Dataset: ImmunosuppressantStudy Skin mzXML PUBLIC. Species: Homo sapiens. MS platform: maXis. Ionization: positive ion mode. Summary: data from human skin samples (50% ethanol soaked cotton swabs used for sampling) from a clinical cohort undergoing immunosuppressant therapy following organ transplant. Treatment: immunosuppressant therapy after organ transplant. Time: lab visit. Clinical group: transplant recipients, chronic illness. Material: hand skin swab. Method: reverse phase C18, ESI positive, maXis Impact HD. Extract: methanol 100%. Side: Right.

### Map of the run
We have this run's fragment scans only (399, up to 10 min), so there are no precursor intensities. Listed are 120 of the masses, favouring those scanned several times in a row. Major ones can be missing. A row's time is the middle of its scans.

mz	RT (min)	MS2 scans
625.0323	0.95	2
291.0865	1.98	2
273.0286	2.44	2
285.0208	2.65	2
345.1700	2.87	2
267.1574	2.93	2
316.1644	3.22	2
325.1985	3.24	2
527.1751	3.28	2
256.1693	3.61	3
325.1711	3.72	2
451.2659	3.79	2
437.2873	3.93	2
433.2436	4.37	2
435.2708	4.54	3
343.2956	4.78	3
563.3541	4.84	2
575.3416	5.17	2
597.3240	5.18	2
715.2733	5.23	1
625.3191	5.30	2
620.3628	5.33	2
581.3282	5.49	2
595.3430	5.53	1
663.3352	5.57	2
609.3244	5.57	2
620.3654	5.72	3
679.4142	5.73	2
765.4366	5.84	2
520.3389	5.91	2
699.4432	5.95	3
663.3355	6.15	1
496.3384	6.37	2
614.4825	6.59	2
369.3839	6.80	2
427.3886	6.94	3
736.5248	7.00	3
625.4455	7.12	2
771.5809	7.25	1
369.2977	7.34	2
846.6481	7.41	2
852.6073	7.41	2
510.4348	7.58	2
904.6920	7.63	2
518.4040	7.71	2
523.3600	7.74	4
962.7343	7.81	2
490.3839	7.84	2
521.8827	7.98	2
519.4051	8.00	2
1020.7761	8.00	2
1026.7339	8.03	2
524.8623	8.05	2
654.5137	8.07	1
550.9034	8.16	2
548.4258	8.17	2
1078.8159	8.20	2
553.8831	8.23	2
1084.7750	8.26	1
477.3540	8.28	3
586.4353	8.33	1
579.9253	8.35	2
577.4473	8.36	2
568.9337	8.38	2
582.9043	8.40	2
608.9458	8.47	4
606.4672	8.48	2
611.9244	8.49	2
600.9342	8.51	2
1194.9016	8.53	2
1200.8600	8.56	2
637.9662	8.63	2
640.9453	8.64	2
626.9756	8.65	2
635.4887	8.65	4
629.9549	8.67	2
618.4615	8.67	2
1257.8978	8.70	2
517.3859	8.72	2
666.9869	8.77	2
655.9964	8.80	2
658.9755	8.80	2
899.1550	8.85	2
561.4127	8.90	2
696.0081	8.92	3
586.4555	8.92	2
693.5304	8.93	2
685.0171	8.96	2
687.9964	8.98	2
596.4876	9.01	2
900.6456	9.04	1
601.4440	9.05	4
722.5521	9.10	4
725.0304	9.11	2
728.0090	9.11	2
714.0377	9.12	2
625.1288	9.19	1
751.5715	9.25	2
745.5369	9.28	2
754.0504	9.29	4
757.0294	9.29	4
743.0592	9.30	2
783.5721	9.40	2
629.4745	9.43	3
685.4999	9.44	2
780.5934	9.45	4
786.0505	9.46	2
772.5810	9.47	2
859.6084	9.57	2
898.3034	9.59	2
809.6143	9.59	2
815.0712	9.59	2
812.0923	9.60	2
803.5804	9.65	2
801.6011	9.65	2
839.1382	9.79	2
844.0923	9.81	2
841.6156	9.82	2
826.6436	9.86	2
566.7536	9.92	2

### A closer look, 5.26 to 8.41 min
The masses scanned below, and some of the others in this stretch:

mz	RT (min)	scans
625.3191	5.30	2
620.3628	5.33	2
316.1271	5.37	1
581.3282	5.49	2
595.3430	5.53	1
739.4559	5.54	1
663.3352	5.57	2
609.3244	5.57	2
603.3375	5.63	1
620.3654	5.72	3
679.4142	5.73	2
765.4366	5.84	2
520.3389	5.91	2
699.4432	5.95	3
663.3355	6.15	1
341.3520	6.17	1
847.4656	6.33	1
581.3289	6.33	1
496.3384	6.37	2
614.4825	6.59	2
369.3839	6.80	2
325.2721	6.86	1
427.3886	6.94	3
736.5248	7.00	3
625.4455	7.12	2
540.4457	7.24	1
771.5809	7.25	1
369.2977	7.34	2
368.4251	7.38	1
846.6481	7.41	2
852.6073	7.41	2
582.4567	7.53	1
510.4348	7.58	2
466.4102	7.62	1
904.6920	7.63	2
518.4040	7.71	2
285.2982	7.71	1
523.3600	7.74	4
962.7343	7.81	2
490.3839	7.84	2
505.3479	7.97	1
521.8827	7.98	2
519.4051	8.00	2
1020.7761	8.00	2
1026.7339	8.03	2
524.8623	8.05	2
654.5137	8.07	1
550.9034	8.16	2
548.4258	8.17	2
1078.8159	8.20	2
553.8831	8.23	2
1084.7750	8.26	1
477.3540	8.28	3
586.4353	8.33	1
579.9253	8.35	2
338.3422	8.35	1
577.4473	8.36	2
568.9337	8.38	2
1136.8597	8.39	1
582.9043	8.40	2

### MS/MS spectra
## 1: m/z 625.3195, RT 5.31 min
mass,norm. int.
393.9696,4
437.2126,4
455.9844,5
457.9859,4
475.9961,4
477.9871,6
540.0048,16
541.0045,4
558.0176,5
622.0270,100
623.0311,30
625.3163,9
Ion formula C30H50NaO12+; adduct and structure open. Another ion of the same compound would help confirm this. Much of the strong signal is not assigned to this ion.

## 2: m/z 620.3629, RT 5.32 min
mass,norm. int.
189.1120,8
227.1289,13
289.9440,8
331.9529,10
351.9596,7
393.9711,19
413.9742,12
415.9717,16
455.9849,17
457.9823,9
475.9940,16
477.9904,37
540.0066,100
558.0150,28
Ion formula C30H54NO12+; adduct and structure open. A better scan would help confirm this. Much of the strong signal is not assigned to this ion.

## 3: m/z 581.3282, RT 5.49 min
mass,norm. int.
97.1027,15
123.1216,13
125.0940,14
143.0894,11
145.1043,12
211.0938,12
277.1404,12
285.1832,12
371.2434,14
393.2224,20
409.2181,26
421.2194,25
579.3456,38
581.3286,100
Not annotated.

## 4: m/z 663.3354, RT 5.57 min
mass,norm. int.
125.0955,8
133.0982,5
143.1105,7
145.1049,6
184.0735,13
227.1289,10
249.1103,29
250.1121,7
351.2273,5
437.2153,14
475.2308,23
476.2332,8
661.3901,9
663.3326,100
No confident match or formula.

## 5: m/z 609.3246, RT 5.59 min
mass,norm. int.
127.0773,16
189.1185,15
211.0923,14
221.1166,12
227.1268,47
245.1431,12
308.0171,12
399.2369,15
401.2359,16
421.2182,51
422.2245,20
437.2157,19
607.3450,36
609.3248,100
Best ion formula, uncertain: C30H50NaO11+. Another ion of the same compound would help confirm this.

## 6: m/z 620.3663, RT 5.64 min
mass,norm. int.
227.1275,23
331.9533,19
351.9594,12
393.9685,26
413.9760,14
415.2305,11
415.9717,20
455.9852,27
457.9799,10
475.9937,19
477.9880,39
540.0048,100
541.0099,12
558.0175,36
Ion formula C30H54NO12+; adduct and structure open. A better scan would help confirm this. Much of the strong signal is not assigned to this ion.

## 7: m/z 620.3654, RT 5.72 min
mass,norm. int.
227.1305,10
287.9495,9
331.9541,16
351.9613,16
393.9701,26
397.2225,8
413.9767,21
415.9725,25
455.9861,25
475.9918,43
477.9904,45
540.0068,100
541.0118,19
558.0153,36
Ion formula C30H54NO12+; adduct and structure open. A better scan would help confirm this. Much of the strong signal is not assigned to this ion.

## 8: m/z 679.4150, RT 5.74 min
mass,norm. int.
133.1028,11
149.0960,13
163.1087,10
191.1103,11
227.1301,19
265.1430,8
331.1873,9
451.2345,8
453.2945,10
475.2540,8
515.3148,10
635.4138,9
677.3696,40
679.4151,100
Not annotated.

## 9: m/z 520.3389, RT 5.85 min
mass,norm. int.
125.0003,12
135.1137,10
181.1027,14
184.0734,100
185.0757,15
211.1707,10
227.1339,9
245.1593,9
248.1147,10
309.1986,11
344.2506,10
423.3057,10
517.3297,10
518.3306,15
Tentatively the lipid LPC 18:2 (C26H50NO7P, [M+H]+). Confidence 0.58.
Peaks:
- 125.0003: C2H6O4P+
- 184.0734: C5H15NO4P+
- 211.1707: C13H23O2+

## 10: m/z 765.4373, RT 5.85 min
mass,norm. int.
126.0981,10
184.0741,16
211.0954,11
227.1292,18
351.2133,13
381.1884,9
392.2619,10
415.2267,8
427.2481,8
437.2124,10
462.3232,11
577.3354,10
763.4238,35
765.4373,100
No confident match or formula.

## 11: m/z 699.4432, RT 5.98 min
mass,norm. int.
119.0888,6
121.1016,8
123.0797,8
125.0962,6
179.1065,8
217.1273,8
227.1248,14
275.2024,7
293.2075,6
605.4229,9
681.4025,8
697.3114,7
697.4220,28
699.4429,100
Fragments with one fitting formula: 121.1016 C9H13+.

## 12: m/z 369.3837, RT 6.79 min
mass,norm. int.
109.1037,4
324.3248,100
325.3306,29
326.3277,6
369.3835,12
Tentatively Stearamidopropyl dimethylamine, CCCCCCCCCCCCCCCCCC(=O)NCCCN(C)C or a related isomer (C23H48N2O, [M+H]+). A better scan would help confirm this. Confidence 0.63.
Peaks:
- 324.3248: C21H42NO+
- 369.3835: precursor

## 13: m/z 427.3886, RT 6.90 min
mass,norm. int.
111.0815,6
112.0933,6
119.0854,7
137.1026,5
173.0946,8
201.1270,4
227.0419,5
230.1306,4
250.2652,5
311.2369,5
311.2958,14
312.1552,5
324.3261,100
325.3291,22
Best ion formula, uncertain: C25H51N2O3+. Confidence 0.65.
Peaks:
- 111.0815: C7H11O+
- 119.0854: C9H11+
- 201.1270: C14H17O+
- 311.2958: C20H39O2+
- 324.3261: C21H42NO+
Possible structures for C25H50N2O3 [M+H]+ (probability):
- carboxymethyl-dimethyl-[3-(octadecanoylamino)propyl]azanium, CCCCCCCCCCCCCCCCCC(=O)NCCC[N+](C)(C)CC(=O)[O-], p=0.46
- not listed, p=0.54

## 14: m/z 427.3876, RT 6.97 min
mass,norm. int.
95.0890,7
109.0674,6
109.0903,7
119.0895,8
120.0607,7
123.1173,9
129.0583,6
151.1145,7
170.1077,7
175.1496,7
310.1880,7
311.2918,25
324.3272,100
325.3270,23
Likely formula C25H50N2O3 ([M+H]+, ion C25H51N2O3+). A better scan would help confirm this. Confidence 0.74.
Peaks:
- 123.1173: C9H15+
- 324.3272: C21H42NO+
Possible structures for C25H50N2O3 [M+H]+ (probability):
- carboxymethyl-dimethyl-[3-(octadecanoylamino)propyl]azanium, CCCCCCCCCCCCCCCCCC(=O)NCCC[N+](C)(C)CC(=O)[O-], p=0.36
- CC(C)CCCCCCCCCCCCCCC(=O)NCCC[N+](C)(C)CC(=O)[O-], p=0.09
- not listed, p=0.55

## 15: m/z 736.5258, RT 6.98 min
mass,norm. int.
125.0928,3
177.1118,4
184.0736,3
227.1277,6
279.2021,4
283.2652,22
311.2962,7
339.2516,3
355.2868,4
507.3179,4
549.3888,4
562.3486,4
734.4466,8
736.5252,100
Best ion formula, uncertain: C42H75NO7P+. A better scan would help confirm this.

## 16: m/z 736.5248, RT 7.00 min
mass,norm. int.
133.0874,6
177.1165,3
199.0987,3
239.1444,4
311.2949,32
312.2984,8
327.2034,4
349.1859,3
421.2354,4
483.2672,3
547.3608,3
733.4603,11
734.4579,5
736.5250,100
Best ion formula, uncertain: C42H75NO7P+. A better scan would help confirm this. Confidence 0.70.
Peaks:
- 199.0987: C13H13NO+•
- 239.1444: C17H19O+
- 311.2949: C20H39O2+
- 421.2354: C20H38O7P+
- 736.5250: precursor

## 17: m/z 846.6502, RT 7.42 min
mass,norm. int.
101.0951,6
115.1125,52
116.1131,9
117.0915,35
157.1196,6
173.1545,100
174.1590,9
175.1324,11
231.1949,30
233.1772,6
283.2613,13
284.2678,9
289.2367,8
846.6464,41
Likely formula C43H88O14 ([M+NH4]+, ion C43H92NO14+). Confidence 0.79.
Peaks:
- 115.1125: C7H15O+
- 117.0915: C6H13O2+
- 173.1545: C10H21O2+
- 175.1324: C9H19O3+
- 231.1949: C13H27O3+
- 289.2367: C16H33O4+
- 846.6464: precursor
Possible structures for C43H88O14 [M+NH4]+ (probability):
- CCCCOCC(C)OCC(C)OCC(C)OCC(C)OCC(C)OCC(C)OCC(C)OCC(C)OCC(C)OCC(C)OCC(C)OCC(C)OCC(C)O (in silico), p=0.17
- CCCCOC(C)COC(C)COC(C)COC(C)COC(C)COC(C)COC(C)COC(C)COC(C)COC(C)COC(C)COC(C)COC(C)CO, p=0.09
- not listed, p=0.74

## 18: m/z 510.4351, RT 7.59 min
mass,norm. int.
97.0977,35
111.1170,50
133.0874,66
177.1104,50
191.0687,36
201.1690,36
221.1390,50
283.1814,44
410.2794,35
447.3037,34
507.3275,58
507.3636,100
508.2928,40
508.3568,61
Best ion formula, uncertain: C27H60NO7+. A better scan would help confirm this.

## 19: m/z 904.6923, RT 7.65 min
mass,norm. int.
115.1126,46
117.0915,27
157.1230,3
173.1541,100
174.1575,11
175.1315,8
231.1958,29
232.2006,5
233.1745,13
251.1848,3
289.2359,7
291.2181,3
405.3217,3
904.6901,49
Best ion formula, uncertain: C46H98NO15+. Confidence 0.66.
Peaks:
- 115.1126: C7H15O+
- 117.0915: C6H13O2+
- 173.1541: C10H21O2+
- 231.1958: C13H27O3+
- 233.1745: C12H25O4+
- 289.2359: C16H33O4+
- 904.6901: precursor
Possible structures for C46H94O15 [M+NH4]+ (probability):
- CCCCOCC(C)OCC(C)OCC(C)OCC(C)OCC(C)OCC(C)OCC(C)OCC(C)OCC(C)OCC(C)OCC(C)OCC(C)OCC(C)OCC(C)O, p=0.43
- CCCCOC(C)COC(C)COC(C)COC(C)COC(C)COC(C)COC(C)COC(C)COC(C)COC(C)COC(C)COC(C)COC(C)COC(C)CO, p=0.09
- not listed, p=0.48

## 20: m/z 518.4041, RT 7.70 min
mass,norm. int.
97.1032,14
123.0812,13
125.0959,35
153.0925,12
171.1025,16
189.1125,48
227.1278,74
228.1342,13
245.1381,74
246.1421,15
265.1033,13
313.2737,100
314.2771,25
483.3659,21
Best ion formula, uncertain: C28H56NO7+.
Peaks:
- 123.0812: C8H11O+
- 125.0959: C8H13O+
- 171.1025: C9H15O3+
- 189.1125: C9H17O4+
- 227.1278: C12H19O4+
- 245.1381: C12H21O5+
- 313.2737: C19H37O3+
- 483.3659: C28H51O6+

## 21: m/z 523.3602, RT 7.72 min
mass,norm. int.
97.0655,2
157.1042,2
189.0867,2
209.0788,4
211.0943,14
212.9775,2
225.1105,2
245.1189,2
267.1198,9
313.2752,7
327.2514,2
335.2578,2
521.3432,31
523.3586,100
Ion formula C28H52NaO7+; adduct and structure open. Confidence 0.98. Likely class: Glycerolipids. A better scan would help confirm this.
Peaks:
- 97.0655: C6H9O+
- 209.0788: C9H14NaO4+
- 211.0943: C9H16NaO4+
- 225.1105: C10H18NaO4+
- 245.1189: C15H17O3+
- 267.1198: C12H20NaO5+
- 313.2752: C19H37O3+
- 523.3586: precursor

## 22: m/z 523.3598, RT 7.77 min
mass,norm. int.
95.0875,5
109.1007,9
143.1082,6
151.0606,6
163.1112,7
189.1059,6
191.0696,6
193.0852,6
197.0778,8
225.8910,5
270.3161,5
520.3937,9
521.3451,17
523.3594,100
Best ion formula, uncertain: C28H52NaO7+. A better scan would help confirm this.

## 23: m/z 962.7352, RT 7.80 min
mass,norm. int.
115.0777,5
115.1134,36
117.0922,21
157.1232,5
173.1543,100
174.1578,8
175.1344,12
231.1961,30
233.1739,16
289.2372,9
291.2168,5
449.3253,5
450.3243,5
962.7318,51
Best ion formula, uncertain: C49H104NO16+. Confidence 0.50.
Peaks:
- 157.1232: C9H17O2+
- 173.1543: C10H21O2+
- 231.1961: C13H27O3+
- 233.1739: C12H25O4+
- 289.2372: C16H33O4+
- 291.2168: C15H31O5+
- 449.3253: C27H45O5+
- 450.3243: C26H44NO5+
- 962.7318: precursor
Possible structures for C49H100O16 [M+NH4]+ (probability):
- CCCCOCC(C)OCC(C)OCC(C)OCC(C)OCC(C)OCC(C)OCC(C)OCC(C)OCC(C)OCC(C)OCC(C)OCC(C)OCC(C)OCC(C)OCC(C)O (in silico), p=0.13
- not listed, p=0.87

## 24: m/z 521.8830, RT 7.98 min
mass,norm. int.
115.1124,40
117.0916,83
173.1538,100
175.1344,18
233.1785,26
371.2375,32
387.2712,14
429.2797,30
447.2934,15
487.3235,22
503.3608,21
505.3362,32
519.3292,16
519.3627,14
Fragments with one fitting formula: 117.0916 C6H13O2+, 115.1124 C7H15O+.

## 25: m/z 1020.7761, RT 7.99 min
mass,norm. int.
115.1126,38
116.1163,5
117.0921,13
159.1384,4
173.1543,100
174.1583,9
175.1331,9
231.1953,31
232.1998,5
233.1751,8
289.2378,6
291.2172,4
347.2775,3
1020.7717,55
Best ion formula, uncertain: C52H110NO17+. Confidence 0.64.
Peaks:
- 115.1126: C7H15O+
- 117.0921: C6H13O2+
- 159.1384: C9H19O2+
- 173.1543: C10H21O2+
- 175.1331: C9H19O3+
- 231.1953: C13H27O3+
- 233.1751: C12H25O4+
- 289.2378: C16H33O4+
- 291.2172: C15H31O5+
- 1020.7717: precursor
Possible structures for C52H106O17 [M+NH4]+ (probability):
- CCCCOCC(C)OCC(C)OCC(C)OCC(C)OCC(C)OCC(C)OCC(C)OCC(C)OCC(C)OCC(C)OCC(C)OCC(C)OCC(C)OCC(C)OCC(C)OCC(C)O, p=0.48
- not listed, p=0.52

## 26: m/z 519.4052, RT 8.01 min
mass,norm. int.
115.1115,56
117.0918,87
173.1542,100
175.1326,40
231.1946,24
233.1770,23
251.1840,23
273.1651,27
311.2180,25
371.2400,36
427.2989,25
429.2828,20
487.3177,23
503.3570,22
Best ion formula, uncertain: C32H55O5+. A better scan would help confirm this. Confidence 0.86.
Peaks:
- 115.1115: C7H15O+
- 117.0918: C6H13O2+
- 173.1542: C10H21O2+
- 175.1326: C9H19O3+
- 231.1946: C13H27O3+
- 251.1840: C12H27O5+
- 273.1651: C21H21+

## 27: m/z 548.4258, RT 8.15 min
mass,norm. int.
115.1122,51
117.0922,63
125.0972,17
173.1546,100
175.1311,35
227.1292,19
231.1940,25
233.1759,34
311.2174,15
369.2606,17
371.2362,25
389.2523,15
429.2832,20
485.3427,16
Fragments with one fitting formula: 173.1546 C10H21O2+, 115.1122 C7H15O+.

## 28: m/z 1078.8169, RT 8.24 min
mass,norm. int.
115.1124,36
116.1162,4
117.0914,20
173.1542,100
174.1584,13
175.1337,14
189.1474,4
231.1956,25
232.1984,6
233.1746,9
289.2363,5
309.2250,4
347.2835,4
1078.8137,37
Fragments with one fitting formula: 173.1542 C10H21O2+, 117.0914 C6H13O2+, 115.1124 C7H15O+.

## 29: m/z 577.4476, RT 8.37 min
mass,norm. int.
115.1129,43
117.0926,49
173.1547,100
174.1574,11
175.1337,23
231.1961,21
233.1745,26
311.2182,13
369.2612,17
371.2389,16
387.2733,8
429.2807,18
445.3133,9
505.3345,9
Best ion formula, uncertain: C35H61O6+. A better scan would help confirm this. Confidence 0.83.
Peaks:
- 173.1547: C10H21O2+
- 175.1337: C9H19O3+
- 231.1961: C13H27O3+
- 233.1745: C12H25O4+
- 387.2733: C21H39O6+

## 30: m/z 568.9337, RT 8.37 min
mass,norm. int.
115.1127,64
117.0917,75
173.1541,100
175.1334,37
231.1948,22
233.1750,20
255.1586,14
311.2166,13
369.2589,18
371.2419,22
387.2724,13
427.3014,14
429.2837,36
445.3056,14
Fragments with one fitting formula: 173.1541 C10H21O2+, 117.0917 C6H13O2+, 115.1127 C7H15O+.

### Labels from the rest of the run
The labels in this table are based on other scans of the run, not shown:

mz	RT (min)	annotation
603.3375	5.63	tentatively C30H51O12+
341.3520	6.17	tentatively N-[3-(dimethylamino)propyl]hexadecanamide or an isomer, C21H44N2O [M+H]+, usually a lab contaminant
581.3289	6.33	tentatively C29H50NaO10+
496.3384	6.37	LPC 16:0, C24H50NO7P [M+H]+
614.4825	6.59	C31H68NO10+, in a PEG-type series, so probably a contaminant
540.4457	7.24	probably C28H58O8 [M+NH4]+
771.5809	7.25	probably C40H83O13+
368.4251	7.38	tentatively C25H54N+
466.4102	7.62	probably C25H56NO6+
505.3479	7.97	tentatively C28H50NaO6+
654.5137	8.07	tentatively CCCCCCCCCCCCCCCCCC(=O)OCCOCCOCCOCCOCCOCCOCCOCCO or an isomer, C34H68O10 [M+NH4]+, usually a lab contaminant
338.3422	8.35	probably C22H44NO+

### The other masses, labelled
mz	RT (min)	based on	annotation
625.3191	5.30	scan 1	probably C30H50NaO12+ (the spectrum may be mixed)
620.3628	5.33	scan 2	probably C30H54NO12+ (the spectrum may be mixed)
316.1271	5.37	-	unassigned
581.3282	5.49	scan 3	unassigned
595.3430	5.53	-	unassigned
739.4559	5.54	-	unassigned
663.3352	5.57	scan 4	unassigned
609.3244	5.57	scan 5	tentatively C30H50NaO11+
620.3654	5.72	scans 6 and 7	probably C30H54NO12+ (the spectrum may be mixed)
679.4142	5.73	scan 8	unassigned
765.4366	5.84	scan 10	unassigned
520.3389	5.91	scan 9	tentatively LPC 18:2, C26H50NO7P [M+H]+
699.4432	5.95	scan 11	unassigned
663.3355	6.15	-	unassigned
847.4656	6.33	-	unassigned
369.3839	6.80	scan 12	tentatively Stearamidopropyl dimethylamine or an isomer, C23H48N2O [M+H]+, usually a lab contaminant
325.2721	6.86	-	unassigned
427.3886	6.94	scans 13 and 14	probably C25H50N2O3 [M+H]+
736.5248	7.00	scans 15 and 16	tentatively C42H75NO7P+
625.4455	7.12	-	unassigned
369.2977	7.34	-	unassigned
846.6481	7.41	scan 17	probably C43H88O14 [M+NH4]+
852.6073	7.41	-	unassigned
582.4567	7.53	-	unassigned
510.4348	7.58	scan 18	tentatively C27H60NO7+
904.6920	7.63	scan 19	tentatively C46H98NO15+
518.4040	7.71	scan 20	tentatively C28H56NO7+
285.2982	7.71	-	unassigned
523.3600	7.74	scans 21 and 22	probably C28H52NaO7+
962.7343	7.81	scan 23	tentatively C49H104NO16+
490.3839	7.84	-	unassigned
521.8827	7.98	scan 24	unassigned
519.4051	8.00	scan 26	tentatively C32H55O5+
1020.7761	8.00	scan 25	tentatively C52H110NO17+
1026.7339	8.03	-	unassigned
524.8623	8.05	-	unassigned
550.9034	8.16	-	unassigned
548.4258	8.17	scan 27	unassigned
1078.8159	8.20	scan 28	unassigned
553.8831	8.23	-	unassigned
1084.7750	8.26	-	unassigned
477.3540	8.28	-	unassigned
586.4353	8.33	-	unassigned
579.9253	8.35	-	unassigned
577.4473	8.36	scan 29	tentatively C35H61O6+
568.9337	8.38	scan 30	unassigned
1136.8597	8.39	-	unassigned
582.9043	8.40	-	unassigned